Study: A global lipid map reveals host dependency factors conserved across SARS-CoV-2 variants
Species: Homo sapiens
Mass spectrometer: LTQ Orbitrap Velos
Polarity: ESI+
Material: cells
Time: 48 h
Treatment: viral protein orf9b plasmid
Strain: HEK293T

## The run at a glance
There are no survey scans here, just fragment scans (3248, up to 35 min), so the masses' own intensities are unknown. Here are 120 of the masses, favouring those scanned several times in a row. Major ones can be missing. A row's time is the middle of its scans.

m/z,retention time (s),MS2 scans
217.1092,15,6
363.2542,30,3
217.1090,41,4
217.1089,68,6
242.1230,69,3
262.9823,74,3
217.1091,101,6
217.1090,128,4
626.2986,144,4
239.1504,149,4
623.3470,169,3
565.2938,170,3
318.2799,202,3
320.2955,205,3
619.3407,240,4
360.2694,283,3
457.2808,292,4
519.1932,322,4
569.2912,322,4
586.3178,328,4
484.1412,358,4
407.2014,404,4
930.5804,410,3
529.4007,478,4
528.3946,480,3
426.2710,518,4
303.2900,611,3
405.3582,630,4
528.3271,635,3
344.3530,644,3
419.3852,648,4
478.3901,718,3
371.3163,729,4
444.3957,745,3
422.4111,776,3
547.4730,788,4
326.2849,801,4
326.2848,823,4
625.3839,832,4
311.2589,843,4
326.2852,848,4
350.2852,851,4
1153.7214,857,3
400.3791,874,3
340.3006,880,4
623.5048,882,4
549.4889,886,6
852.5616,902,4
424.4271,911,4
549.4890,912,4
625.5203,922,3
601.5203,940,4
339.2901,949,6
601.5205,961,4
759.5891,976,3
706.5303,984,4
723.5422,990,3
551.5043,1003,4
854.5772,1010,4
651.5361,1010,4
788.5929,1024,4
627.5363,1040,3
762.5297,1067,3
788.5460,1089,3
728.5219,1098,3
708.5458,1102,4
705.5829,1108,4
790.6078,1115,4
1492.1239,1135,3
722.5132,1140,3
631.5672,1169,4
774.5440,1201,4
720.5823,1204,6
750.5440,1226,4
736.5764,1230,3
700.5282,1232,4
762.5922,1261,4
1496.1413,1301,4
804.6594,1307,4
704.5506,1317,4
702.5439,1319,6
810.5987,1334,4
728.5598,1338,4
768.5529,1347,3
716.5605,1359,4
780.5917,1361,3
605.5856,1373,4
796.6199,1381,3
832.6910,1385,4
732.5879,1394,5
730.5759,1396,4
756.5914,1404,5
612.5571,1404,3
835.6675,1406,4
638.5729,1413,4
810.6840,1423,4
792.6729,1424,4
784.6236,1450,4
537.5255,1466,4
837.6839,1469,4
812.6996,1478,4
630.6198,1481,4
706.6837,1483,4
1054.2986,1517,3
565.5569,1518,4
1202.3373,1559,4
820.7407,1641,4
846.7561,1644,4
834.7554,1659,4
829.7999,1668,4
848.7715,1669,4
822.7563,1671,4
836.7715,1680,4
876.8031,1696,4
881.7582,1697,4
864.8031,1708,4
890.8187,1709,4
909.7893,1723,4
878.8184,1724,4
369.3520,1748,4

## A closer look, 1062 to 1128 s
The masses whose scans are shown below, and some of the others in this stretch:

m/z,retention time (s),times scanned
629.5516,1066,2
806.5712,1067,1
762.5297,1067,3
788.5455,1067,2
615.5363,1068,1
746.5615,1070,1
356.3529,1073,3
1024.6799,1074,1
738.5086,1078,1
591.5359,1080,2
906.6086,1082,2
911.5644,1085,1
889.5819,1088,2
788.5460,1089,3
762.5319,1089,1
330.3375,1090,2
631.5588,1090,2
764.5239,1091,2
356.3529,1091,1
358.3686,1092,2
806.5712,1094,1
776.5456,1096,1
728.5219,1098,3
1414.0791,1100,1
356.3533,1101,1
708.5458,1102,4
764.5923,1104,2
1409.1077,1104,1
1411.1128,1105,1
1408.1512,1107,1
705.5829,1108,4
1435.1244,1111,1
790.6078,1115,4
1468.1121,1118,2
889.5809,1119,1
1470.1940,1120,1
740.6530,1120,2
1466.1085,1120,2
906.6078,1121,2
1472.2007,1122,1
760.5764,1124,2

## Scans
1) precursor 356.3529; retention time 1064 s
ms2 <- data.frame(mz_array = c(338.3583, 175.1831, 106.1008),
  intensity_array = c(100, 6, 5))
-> Ion formula C22H46NO2+; adduct and structure open. Much of the strong signal is not assigned to this ion.

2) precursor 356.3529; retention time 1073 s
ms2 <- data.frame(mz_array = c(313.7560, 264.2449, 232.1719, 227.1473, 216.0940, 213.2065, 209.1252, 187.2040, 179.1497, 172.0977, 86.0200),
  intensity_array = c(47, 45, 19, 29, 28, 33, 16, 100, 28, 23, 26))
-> Ion formula probably C22H46NO2+. Much of the strong signal is not assigned to this ion.

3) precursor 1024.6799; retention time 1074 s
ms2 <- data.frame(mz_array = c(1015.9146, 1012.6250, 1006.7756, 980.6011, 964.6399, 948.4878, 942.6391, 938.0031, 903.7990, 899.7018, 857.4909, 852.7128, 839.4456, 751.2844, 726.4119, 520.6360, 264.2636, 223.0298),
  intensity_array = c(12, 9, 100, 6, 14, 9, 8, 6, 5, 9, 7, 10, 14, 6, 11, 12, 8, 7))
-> Ion formula probably C52H98NO18+.

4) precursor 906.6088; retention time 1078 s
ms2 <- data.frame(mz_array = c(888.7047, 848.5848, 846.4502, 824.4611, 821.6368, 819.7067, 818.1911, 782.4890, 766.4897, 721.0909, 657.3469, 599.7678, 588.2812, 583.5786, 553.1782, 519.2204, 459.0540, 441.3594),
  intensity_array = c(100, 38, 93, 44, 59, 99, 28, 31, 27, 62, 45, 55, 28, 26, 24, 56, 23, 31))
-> Ion formula probably C47H89NO13P+. A better scan would help confirm this.

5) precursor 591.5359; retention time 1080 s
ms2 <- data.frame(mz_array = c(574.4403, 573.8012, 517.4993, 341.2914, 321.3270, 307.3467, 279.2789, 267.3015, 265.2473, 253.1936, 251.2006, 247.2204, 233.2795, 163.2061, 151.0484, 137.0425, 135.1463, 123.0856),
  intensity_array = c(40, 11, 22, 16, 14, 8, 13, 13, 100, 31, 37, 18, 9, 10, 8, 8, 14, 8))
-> Ion formula probably C38H71O4+. Much of the strong signal is not assigned to this ion.

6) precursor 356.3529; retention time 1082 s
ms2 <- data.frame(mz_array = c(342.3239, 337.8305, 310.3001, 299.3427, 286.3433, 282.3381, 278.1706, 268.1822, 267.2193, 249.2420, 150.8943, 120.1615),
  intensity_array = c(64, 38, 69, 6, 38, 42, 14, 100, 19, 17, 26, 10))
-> Ion formula C22H46NO2+; adduct and structure open.

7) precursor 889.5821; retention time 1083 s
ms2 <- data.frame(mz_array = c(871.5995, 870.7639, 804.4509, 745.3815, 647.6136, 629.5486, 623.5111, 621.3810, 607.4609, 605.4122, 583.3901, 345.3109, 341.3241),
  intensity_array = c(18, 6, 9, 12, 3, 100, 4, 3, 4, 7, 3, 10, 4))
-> Ion formula probably C47H86O13P+.

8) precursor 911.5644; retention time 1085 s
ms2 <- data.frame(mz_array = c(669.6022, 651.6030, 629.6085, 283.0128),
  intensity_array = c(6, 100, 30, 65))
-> C47H85NaO13P+; most likely C47H85O13P as [M+Na]+. No structure assigned. A better scan would help confirm this.
Assigned peaks:
  669.6022 C41H81O6+
  629.6085 C39H81O5+

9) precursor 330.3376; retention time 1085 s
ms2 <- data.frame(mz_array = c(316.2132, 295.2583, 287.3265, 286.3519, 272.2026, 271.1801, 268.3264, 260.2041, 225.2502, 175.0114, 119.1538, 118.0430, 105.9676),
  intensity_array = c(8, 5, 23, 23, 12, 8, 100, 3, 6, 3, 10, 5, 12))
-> Ion formula probably C20H44NO2+. Much of the strong signal is not assigned to this ion.

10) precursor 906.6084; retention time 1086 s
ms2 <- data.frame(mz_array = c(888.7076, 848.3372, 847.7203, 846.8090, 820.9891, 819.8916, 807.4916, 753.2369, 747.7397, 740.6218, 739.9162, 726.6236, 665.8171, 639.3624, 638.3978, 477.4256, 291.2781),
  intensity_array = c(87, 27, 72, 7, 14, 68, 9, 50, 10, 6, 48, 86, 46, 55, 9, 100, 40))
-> Appears at about the same time as scan 8, and together they fit one molecule, C47H85O13P, as [M+Na]+ there and [M+NH4]+ here. The ion is then C47H89NO13P+.

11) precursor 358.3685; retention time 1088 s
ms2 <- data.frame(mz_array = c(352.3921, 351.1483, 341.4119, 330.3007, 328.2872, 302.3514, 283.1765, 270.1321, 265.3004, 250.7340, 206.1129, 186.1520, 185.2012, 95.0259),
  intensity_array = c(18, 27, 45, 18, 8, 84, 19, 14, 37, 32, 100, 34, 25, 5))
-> Ion formula probably C22H48NO2+.

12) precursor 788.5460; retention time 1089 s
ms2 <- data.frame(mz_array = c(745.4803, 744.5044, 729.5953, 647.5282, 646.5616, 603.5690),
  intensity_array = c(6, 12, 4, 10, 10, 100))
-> Ion formula C42H79NO10P+; adduct and structure open. A better scan would help confirm this.

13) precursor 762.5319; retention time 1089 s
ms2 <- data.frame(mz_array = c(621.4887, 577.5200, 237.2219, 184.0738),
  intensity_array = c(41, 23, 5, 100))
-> C40H77NO10P+; most likely C40H76NO10P as [M+H]+. No structure assigned. Likely class: Glycerophospholipids.
Assigned peaks:
  621.4887 C34H70O7P+
  577.5200 C37H69O4+
  237.2219 C16H29O+
  184.0738 C5H15NO4P+

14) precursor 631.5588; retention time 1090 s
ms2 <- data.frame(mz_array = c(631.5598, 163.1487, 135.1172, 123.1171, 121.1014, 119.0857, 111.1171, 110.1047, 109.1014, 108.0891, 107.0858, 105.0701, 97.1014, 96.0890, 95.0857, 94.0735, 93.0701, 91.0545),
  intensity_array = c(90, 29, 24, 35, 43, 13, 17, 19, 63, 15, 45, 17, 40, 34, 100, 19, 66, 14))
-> Small ions: 163.1487 C12H19+, 135.1172 C10H15+, 123.1171 C9H15+, 121.1014 C9H13+, 119.0857 C9H11+, 111.1171 C8H15+, 109.1014 C8H13+, 107.0858 C8H11+, 105.0701 C8H9+, 97.1014 C7H13+, 95.0857 C7H11+, 93.0701 C7H9+, 91.0545 C7H7+. No confident formula. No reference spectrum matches.

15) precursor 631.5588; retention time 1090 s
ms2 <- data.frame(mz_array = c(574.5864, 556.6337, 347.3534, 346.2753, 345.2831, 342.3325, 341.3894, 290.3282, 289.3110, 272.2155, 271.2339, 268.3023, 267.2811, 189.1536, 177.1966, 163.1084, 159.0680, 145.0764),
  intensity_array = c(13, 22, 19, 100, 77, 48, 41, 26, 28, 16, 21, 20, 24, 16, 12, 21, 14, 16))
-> Small ions: 163.1084 C6H15N2O3+, 145.0764 C9H9N2+. No confident formula. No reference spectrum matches.

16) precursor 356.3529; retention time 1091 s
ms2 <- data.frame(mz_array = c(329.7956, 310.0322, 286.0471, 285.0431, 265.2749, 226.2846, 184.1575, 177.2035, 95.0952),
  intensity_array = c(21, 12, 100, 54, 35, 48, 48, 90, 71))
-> Ion formula C22H46NO2+; adduct and structure open.

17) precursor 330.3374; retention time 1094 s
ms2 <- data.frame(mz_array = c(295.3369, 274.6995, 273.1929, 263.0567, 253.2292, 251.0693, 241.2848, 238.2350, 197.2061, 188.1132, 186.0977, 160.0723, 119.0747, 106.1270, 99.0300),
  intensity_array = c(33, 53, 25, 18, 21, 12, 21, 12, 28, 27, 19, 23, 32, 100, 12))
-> Ion formula probably C20H44NO2+. Much of the strong signal is not assigned to this ion.

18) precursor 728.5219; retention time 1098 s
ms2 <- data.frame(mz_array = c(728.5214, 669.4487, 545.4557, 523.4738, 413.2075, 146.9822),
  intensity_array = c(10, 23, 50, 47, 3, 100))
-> C38H76NNaO8P+; most likely C38H76NO8P as [M+Na]+. No structure assigned. Likely class: Glycerophospholipids.
Assigned peaks:
  728.5214 C38H76NNaO8P+ (precursor)
  669.4487 C35H67NaO8P+ loss of C3H9N
  523.4738 C33H63O4+
  146.9822 C2H5NaO4P+

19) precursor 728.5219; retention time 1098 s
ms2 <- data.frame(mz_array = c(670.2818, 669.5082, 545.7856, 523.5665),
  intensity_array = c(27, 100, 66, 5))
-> C38H76NNaO8P+; most likely C38H76NO8P as [M+Na]+. No structure assigned. Likely class: Glycerophospholipids. A better scan would help confirm this.

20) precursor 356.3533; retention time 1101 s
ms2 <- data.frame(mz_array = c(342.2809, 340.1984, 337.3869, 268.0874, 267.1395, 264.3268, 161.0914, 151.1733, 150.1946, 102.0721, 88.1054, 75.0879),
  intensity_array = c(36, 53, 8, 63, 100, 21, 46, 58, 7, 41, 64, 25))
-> Ion formula probably C22H46NO2+. Much of the strong signal is not assigned to this ion.

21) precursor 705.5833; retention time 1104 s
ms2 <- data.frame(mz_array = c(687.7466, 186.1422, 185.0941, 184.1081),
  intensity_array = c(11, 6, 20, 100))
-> Ion formula probably C47H77O4+. A better scan would help confirm this.

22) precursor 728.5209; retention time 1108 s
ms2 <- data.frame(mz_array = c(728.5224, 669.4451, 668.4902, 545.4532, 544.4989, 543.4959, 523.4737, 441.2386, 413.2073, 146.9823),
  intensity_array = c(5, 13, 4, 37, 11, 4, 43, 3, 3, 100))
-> C38H76NNaO8P+; most likely C38H76NO8P as [M+Na]+. No structure assigned. Likely class: Glycerophospholipids.
Assigned peaks:
  728.5224 C38H76NNaO8P+ (precursor)
  523.4737 C33H63O4+
  146.9823 C2H5NaO4P+

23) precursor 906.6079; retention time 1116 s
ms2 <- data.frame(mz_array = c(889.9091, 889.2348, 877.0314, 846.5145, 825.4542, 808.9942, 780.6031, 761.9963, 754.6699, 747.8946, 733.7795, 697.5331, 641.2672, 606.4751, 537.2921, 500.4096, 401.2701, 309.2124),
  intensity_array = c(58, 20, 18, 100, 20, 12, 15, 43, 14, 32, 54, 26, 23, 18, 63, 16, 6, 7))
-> Ion formula probably C47H89NO13P+. Much of the strong signal is not assigned to this ion.

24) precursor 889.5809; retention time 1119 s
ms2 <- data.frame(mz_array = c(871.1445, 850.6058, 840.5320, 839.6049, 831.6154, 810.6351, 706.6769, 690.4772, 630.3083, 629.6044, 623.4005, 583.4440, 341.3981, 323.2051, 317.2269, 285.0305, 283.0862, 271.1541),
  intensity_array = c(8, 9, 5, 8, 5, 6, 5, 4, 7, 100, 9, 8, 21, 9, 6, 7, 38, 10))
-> A weak lead: PI 38:3, C47H85O13P, [M+H]+. A better scan would help confirm this.
Assigned peaks:
  629.6044 C46H77+
  583.4440 C30H63O10+
  317.2269 C24H29+
  271.1541 C14H23O5+

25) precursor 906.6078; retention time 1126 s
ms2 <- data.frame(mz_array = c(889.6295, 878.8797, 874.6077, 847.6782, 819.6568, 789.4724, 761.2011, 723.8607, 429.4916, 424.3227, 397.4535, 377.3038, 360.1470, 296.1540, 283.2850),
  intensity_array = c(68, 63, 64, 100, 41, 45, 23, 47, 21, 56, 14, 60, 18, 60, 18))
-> Ion formula probably C47H89NO13P+. This ion alone may not settle the call.

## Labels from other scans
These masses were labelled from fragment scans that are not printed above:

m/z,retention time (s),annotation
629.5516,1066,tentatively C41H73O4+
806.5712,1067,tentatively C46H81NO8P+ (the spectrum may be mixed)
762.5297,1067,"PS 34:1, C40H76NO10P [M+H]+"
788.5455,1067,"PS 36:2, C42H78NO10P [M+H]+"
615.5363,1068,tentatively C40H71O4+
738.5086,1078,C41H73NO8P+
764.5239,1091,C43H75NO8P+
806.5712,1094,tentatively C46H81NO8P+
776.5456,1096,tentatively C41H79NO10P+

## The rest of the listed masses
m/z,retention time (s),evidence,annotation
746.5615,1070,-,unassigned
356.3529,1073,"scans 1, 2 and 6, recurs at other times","probably C22H46NO2+ (the spectrum may be mixed) (perhaps background, or a peak's tail)"
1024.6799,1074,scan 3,tentatively C52H98NO18+
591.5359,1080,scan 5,tentatively C38H71O4+ (the spectrum may be mixed)
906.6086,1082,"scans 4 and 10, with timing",probably [M+NH4]+ of the molecule that gives 911.5644 (C47H85O13P)
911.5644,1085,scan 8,probably C47H85O13P [M+Na]+
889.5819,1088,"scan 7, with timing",probably [M+H]+ of the molecule that gives 911.5644 (C47H85O13P)
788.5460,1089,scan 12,probably C42H79NO10P+
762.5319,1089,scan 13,probably C40H76NO10P [M+H]+
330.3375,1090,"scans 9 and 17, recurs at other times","tentatively C20H44NO2+ (the spectrum may be mixed) (perhaps background, or a peak's tail)"
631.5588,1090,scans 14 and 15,unassigned
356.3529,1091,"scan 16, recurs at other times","probably C22H46NO2+ (perhaps background, or a peak's tail)"
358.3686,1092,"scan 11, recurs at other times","tentatively C22H48NO2+ (perhaps background, or a peak's tail)"
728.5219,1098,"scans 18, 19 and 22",probably C38H76NO8P [M+Na]+
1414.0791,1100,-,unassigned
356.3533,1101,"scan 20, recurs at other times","tentatively C22H46NO2+ (the spectrum may be mixed) (perhaps background, or a peak's tail)"
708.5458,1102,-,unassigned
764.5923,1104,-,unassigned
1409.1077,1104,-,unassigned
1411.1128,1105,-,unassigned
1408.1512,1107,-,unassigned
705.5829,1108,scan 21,tentatively C47H77O4+
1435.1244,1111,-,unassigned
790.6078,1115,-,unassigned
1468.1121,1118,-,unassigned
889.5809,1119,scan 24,"tentatively PI 38:3, C47H85O13P [M+H]+"
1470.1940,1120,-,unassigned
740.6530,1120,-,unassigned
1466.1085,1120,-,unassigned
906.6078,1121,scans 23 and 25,tentatively C47H89NO13P+ (the spectrum may be mixed)
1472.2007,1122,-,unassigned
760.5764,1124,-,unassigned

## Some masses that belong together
- At 1085 s, 3 masses probably come from one molecule, C47H85O13P: 911.5644 [M+Na]+, 889.5819 [M+H]+ and 906.6086 [M+NH4]+.